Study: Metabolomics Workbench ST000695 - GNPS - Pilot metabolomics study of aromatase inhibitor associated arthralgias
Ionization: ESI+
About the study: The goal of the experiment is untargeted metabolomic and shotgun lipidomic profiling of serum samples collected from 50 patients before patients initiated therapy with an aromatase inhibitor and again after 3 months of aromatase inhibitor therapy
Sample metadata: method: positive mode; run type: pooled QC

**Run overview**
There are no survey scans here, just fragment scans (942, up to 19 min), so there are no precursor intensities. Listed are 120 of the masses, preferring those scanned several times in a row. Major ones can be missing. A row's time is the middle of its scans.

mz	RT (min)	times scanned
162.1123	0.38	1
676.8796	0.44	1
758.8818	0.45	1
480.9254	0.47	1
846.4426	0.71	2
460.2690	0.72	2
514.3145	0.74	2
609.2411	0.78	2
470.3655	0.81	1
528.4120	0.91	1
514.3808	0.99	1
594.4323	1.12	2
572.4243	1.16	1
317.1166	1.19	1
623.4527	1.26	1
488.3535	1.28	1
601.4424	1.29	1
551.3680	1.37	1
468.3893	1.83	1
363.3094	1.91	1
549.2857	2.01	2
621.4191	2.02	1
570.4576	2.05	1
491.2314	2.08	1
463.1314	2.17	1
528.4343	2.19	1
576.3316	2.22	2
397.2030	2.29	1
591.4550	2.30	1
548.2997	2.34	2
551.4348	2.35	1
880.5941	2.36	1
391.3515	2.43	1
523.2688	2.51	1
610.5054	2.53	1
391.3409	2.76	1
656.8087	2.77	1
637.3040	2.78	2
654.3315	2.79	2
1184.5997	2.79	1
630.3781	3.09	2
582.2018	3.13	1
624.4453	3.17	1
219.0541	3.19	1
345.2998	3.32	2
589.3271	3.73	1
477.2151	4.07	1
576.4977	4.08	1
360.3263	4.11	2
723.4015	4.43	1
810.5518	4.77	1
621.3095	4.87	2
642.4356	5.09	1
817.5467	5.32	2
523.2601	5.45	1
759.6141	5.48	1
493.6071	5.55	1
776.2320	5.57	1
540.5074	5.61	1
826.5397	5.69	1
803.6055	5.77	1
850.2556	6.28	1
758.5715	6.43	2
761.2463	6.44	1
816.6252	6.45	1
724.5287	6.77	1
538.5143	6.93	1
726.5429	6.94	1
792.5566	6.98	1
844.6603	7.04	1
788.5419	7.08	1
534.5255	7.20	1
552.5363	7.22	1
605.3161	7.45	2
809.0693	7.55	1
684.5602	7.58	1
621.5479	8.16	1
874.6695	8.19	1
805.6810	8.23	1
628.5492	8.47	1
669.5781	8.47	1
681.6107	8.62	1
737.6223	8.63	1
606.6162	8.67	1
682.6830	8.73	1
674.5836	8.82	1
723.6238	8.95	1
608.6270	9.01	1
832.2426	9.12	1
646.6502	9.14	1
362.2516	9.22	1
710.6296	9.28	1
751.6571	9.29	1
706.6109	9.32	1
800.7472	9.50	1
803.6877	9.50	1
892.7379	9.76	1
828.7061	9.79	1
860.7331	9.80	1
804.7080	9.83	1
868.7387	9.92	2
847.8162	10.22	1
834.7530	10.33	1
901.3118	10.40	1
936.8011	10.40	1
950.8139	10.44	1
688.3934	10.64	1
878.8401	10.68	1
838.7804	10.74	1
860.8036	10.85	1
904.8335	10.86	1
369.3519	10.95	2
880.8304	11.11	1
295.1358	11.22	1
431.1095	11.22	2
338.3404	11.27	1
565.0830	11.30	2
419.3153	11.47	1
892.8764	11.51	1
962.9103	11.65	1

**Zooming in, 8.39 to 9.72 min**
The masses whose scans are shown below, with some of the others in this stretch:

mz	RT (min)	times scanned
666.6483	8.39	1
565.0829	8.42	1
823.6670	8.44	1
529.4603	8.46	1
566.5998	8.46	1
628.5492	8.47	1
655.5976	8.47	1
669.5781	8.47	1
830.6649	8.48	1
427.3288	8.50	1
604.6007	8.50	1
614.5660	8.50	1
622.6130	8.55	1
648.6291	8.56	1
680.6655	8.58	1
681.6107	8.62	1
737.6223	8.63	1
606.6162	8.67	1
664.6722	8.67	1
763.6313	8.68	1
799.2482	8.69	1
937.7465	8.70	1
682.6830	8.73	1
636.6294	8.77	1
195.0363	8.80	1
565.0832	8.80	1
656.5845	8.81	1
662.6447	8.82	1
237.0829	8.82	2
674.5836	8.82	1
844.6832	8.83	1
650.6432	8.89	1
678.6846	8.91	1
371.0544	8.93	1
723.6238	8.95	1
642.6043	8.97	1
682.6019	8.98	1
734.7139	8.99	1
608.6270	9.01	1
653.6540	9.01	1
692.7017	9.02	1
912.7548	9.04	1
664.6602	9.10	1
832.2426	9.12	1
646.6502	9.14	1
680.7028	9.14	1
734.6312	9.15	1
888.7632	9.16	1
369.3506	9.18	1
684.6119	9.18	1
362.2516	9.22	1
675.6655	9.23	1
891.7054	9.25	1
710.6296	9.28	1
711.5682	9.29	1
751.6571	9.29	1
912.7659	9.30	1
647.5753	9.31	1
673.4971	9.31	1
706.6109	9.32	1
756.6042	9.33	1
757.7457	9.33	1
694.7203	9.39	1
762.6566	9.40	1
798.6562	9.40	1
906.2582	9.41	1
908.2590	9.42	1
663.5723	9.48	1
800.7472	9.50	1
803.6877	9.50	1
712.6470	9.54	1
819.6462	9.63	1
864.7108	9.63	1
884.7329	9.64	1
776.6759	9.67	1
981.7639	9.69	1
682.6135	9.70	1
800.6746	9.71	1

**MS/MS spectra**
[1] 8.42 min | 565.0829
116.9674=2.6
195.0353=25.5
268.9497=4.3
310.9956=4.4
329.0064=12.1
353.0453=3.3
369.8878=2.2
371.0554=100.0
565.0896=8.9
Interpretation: Candidate ion formulas, none certain: C16H27N2O16P2+ 0.11.

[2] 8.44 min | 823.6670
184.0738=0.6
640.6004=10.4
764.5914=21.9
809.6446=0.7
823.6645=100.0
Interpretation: Ion formula C46H93N2NaO6P+; adduct and structure open. Confidence 0.91. Class: Sphingolipids.
Fragment ions:
  764.5914 C43H84NNaO6P+ (loss of C3H9N)
  823.6645 precursor

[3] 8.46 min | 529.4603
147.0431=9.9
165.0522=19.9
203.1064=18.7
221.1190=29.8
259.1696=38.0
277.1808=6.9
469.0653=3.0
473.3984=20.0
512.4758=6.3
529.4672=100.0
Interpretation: Tentatively CCCCCCCCCCCCCCCCCCOC(=O)C=Cc1cc(C(C)(C)C)c(O)c(C(C)(C)C)c1 or a related isomer (C35H60O3, [M+H]+). Confidence 0.67.
Fragment ions:
  203.1064 C13H15O2+
  221.1190 C13H17O3+
  259.1696 C17H23O2+
  277.1808 C17H25O3+
  473.3984 C31H53O3+ (loss of C4H8)
  529.4672 precursor

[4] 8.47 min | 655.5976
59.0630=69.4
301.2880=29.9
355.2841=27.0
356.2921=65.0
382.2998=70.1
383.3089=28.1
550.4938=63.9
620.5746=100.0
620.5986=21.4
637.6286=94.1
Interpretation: Ion formula C39H79N2O5+; adduct and structure open. This ion alone may not settle the call.

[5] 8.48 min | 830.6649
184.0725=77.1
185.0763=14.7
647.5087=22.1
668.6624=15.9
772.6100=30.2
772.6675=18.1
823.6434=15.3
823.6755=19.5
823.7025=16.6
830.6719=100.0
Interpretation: PC 39:1, C47H92NO8P, [M+H]+; phosphatidylcholine by its class-specific fragments.
Fragment ions:
  184.0725 C5H15NO4P+
  830.6719 precursor

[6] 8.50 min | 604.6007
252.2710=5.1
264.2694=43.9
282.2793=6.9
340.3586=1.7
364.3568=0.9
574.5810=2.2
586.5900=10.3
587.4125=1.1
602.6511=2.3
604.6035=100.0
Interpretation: Ion formula C40H78NO2+; adduct and structure open. Confidence 1.00. Class: Sphingolipids.
Fragment ions:
  252.2710 C17H34N+
  264.2694 C18H34N+
  282.2793 C18H36NO+
  586.5900 C40H76NO+ (loss of H2O)
  604.6035 precursor

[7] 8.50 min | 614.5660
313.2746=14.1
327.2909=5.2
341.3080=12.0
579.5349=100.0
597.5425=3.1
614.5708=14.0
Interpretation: Tentative composition C37H76NO5+.
Fragment ions:
  313.2746 C19H37O3+
  327.2909 C20H39O3+
  341.3080 C21H41O3+
  579.5349 C37H71O4+ (loss of H2O + NH3)
  614.5708 precursor

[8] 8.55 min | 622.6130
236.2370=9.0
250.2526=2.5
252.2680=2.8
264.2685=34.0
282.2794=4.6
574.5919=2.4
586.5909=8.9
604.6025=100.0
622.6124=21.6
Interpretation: [M+H]+ of Cer 18:1;O2/22:0, C40H79NO3 (rule-based lipid annotation).
Fragment ions:
  236.2370 C16H30N+
  264.2685 C18H34N+
  282.2794 C18H36NO+
  586.5909 C40H76NO+ (loss of 2 H2O)
  604.6025 C40H78NO2+ (loss of H2O)
  622.6124 precursor

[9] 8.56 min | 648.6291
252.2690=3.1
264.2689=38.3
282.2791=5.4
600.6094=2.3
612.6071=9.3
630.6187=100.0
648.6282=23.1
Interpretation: [M+H]+ of Cer 18:1;O2/24:1, C42H81NO3 (rule-based lipid annotation).
Fragment ions:
  264.2689 C18H34N+
  282.2791 C18H36NO+
  612.6071 C42H78NO+ (loss of 2 H2O)
  630.6187 C42H80NO2+ (loss of H2O)
  648.6282 precursor

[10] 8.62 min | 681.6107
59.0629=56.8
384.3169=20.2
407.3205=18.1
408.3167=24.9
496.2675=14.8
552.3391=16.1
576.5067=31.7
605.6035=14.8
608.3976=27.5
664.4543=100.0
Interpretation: Tentative composition C41H81N2O5+. This scan alone may not settle the call.

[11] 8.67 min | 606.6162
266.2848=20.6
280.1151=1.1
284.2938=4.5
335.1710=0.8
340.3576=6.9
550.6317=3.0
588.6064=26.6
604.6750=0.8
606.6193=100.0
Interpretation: Ion formula C40H80NO2+; adduct and structure open. Confidence 1.00.
Fragment ions:
  266.2848 C18H36N+
  284.2938 C18H38NO+
  340.3576 C22H46NO+
  550.6317 C38H80N+ (loss of C2O2)
  588.6064 C40H78NO+ (loss of H2O)
  606.6193 precursor

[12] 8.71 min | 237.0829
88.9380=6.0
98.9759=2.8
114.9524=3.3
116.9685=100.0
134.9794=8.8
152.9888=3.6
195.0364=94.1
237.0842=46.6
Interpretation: Reads as inorganic or metal-containing ion. Confidence 0.93.

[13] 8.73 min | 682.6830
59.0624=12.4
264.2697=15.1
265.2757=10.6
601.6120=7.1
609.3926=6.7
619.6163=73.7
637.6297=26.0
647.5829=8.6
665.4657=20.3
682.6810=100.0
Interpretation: Precursor loses C2H7N to 637.6297. Candidate ion formulas, none certain: C47H88NO+ 0.47.

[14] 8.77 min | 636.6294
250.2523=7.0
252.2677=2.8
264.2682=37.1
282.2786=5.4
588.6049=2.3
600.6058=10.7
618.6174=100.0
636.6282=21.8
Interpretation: The fragments point to ceramide: Cer 18:1;O2/23:0, C41H81NO3, [M+H]+.
Fragment ions:
  250.2523 C17H32N+
  264.2682 C18H34N+
  282.2786 C18H36NO+
  600.6058 C41H78NO+ (loss of 2 H2O)
  618.6174 C41H80NO2+ (loss of H2O)
  636.6282 precursor

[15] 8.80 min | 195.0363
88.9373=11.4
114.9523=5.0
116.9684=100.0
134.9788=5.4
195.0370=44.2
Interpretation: Reads as inorganic or metal-containing ion. Confidence 0.80.

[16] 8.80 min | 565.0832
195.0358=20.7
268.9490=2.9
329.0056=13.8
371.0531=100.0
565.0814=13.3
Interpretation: Candidate ion formulas, none certain: C19H28NaO14P2+ 0.15.

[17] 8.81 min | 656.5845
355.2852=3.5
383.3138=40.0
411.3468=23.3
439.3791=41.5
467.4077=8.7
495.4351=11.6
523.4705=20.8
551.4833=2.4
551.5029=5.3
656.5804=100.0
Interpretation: Level 3: TG 36:0 | C39H74O6 | [M+NH4]+. Only the total of carbons and double bonds is known.
Fragment ions:
  355.2852 C21H39O4+
  383.3138 C23H43O4+
  411.3468 C25H47O4+
  439.3791 C27H51O4+
  467.4077 C29H55O4+
  523.4705 C33H63O4+
  551.5029 C35H67O4+
  656.5804 precursor

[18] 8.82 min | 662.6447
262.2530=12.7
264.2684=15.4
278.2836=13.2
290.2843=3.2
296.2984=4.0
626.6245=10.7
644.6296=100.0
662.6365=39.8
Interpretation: Tentative composition C43H84NO3+. This scan alone may not settle the call.

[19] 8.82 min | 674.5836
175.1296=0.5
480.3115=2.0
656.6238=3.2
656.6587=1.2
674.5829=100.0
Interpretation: Elutes with scan 14, and the two masses fit one molecule, C41H81NO3, as [M+H]+ there and [M+K]+ here. The ion is then C41H81KNO3+.

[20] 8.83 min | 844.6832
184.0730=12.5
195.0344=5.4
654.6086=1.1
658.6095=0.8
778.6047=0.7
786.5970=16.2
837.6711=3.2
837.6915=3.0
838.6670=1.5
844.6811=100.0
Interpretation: Fragments are those of a phosphatidylcholine. Mass fits PC 40:1, C48H94NO8P, as [M+H]+.
Fragment ions:
  184.0730 C5H15NO4P+
  786.5970 C44H85NO8P+ (loss of C4H10)
  844.6811 precursor

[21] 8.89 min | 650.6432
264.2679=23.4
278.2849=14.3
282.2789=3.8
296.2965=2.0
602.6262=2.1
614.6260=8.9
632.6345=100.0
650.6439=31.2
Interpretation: A weak lead: Cer 42:1;O2, C42H83NO3, [M+H]+. Confidence 0.54.
Fragment ions:
  264.2679 C18H34N+
  278.2849 C19H36N+
  614.6260 C42H80NO+ (loss of 2 H2O)
  632.6345 C42H82NO2+ (loss of H2O)
  650.6439 precursor

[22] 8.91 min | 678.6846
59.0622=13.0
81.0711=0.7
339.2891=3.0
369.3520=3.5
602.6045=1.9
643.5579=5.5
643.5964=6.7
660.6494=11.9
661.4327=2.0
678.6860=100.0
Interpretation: Reads as inorganic or metal-containing ion. This scan alone may not settle the call. Confidence 0.78.

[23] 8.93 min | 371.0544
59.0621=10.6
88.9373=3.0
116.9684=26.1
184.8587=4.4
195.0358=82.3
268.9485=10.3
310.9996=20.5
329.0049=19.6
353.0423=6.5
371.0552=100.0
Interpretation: Reads as metal adduct ion. Confidence 0.78.

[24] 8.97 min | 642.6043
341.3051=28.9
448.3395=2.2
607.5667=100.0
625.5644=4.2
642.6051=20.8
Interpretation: Lipid: DG 18:0_18:0 (C39H76O5, [M+NH4]+). The spectrum gives chain length, not branching or attachment site.
Fragment ions:
  341.3051 C21H41O3+
  607.5667 C39H75O4+ (loss of H2O + NH3)
  642.6051 precursor

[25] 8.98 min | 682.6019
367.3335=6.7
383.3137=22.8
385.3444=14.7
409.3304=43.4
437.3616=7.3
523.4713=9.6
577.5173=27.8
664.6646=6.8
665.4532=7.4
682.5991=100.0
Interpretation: triacylglycerol; TG 38:1; C41H76O6; [M+NH4]+. Sum composition; the individual chains are not resolved.
Fragment ions:
  383.3137 C23H43O4+
  409.3304 C25H45O4+
  437.3616 C27H49O4+
  523.4713 C33H63O4+
  577.5173 C37H69O4+
  682.5991 precursor

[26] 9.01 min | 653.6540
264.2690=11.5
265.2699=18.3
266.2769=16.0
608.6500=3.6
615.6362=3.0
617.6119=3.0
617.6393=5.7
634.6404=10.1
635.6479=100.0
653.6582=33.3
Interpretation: Precursor loses H2O to 635.6479. Candidate ion formulas, none certain: C41H85N2O3+ 0.27.

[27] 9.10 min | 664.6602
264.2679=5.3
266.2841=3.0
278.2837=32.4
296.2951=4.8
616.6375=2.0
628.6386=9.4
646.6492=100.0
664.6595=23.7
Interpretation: Ion C43H86NO3+, likely [M+H]+ of C43H85NO3; structure open. Confidence 0.99. Class: Sphingolipids.
Fragment ions:
  264.2679 C18H34N+
  278.2837 C19H36N+
  296.2951 C19H38NO+
  628.6386 C43H82NO+ (loss of 2 H2O)
  646.6492 C43H84NO2+ (loss of H2O)
  664.6595 precursor

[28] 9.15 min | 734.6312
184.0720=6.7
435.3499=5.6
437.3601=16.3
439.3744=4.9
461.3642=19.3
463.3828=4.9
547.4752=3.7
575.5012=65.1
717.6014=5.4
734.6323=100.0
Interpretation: triacylglycerol; TG 42:3; C45H80O6; [M+NH4]+.
Fragment ions:
  435.3499 C27H47O4+
  437.3601 C27H49O4+
  461.3642 C29H49O4+
  547.4752 C35H63O4+
  575.5012 C37H67O4+
  717.6014 C45H81O6+ (loss of NH3)
  734.6323 precursor

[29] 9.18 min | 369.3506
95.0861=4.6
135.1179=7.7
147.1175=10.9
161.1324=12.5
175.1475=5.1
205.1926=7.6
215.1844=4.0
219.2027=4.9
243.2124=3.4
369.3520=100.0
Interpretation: Ion formula C27H45+; adduct and structure open. Confidence 0.99.
Fragment ions:
  95.0861 C7H11+
  135.1179 C10H15+
  147.1175 C11H15+
  161.1324 C12H17+
  175.1475 C13H19+
  243.2124 C18H27+
  369.3520 precursor

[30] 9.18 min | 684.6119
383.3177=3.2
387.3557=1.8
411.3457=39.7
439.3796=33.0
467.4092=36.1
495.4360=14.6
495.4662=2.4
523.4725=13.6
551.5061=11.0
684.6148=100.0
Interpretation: [M+NH4]+ of TG 38:0, C41H78O6 (rule-based lipid annotation).
Fragment ions:
  383.3177 C23H43O4+
  411.3457 C25H47O4+
  439.3796 C27H51O4+
  467.4092 C29H55O4+
  523.4725 C33H63O4+
  551.5061 C35H67O4+
  684.6148 precursor

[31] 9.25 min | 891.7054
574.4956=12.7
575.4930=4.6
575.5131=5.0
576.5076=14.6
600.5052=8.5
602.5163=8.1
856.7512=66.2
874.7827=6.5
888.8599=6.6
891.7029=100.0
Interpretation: Ion formula C55H96NaO7+; adduct and structure open. This ion alone may not settle the call.

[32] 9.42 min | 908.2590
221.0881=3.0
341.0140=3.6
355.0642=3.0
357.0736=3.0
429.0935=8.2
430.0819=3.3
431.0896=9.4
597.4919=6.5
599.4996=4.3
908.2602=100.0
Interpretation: Reads as siloxane background ion. This scan alone may not settle the call. Confidence 0.93.

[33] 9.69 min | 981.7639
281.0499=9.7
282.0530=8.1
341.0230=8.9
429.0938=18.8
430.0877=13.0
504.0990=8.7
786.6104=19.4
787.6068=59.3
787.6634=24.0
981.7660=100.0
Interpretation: Tentative composition C56H106N2O9P+.

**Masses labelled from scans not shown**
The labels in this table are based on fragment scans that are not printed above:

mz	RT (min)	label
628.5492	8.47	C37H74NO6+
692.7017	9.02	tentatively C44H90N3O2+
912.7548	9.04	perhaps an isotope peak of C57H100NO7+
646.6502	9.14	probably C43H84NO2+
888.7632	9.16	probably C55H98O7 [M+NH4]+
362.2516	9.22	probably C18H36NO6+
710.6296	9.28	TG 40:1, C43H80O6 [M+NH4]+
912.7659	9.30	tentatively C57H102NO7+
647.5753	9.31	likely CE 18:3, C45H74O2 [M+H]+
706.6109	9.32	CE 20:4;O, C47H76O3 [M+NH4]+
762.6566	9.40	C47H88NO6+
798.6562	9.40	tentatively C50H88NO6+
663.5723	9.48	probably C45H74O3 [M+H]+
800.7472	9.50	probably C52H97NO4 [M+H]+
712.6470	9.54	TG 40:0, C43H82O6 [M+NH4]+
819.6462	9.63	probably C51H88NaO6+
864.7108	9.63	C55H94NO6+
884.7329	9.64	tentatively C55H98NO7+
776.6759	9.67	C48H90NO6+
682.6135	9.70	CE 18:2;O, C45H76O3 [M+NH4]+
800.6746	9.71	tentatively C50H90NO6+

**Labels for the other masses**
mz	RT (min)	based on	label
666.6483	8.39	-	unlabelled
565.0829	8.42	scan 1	unlabelled
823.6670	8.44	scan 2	C46H93N2NaO6P+
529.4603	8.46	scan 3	tentatively CCCCCCCCCCCCCCCCCCOC(=O)C=Cc1cc(C(C)(C)C)c(O)c(C(C)(C)C)c1 or an isomer, C35H60O3 [M+H]+, usually a lab contaminant
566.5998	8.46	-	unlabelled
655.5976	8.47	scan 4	probably C39H79N2O5+
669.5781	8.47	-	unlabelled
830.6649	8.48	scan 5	PC 39:1, C47H92NO8P [M+H]+
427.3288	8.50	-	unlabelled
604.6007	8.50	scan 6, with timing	probably [M+H-H2O]+ of the molecule that gives 622.6130 (Cer 18:1;O2/22:0)
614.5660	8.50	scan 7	tentatively C37H76NO5+
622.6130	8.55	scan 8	Cer 18:1;O2/22:0, C40H79NO3 [M+H]+
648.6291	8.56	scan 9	Cer 18:1;O2/24:1, C42H81NO3 [M+H]+
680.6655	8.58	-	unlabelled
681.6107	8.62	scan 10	tentatively C41H81N2O5+
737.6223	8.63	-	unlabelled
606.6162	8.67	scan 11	C40H80NO2+
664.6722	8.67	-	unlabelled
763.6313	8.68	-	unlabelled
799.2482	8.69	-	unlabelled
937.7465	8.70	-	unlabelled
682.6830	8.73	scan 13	unlabelled
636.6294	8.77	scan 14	Cer 18:1;O2/23:0, C41H81NO3 [M+H]+
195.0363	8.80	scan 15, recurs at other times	probably an inorganic or metal-containing ion (perhaps background, or a peak's tail)
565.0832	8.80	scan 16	unlabelled
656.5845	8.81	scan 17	TG 36:0, C39H74O6 [M+NH4]+
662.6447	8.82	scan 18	tentatively C43H84NO3+
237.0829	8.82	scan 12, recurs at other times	probably an inorganic or metal-containing ion (perhaps background, or a peak's tail)
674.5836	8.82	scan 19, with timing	probably [M+K]+ of the molecule that gives 636.6294 (Cer 18:1;O2/23:0)
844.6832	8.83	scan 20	PC 40:1, C48H94NO8P [M+H]+
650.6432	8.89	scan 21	tentatively Cer 42:1;O2, C42H83NO3 [M+H]+
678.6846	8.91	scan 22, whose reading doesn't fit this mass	unlabelled
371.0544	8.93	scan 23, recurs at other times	probably a metal adduct ion (perhaps background, or a peak's tail)
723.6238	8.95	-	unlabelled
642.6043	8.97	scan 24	DG 18:0_18:0, C39H76O5 [M+NH4]+
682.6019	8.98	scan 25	TG 38:1, C41H76O6 [M+NH4]+
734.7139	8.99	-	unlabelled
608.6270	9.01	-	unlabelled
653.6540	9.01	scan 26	unlabelled
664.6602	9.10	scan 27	probably C43H85NO3 [M+H]+
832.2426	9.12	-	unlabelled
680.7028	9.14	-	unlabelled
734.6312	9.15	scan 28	TG 42:3, C45H80O6 [M+NH4]+
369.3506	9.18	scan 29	C27H45+
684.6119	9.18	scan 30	TG 38:0, C41H78O6 [M+NH4]+
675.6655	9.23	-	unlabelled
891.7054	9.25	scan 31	probably C55H96NaO7+
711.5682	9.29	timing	probably [M+Na]+ of the molecule that gives 706.6109 (CE 20:4;O)
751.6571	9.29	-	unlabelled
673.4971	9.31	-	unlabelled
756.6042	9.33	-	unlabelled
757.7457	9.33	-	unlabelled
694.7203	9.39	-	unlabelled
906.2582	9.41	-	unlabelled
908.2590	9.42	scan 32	probably a siloxane background ion
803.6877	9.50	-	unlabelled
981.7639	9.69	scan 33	tentatively C56H106N2O9P+

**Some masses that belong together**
- At 8.55 min, 2 masses probably come from one molecule, Cer 18:1;O2/22:0 (C40H79NO3): 622.6130 [M+H]+ and 604.6007 [M+H-H2O]+.
- At 8.77 min, 2 masses probably come from one molecule, Cer 18:1;O2/23:0 (C41H81NO3): 636.6294 [M+H]+ and 674.5836 [M+K]+.
- At 9.32 min, 2 masses probably come from one molecule, CE 20:4;O (C47H76O3): 706.6109 [M+NH4]+ and 711.5682 [M+Na]+.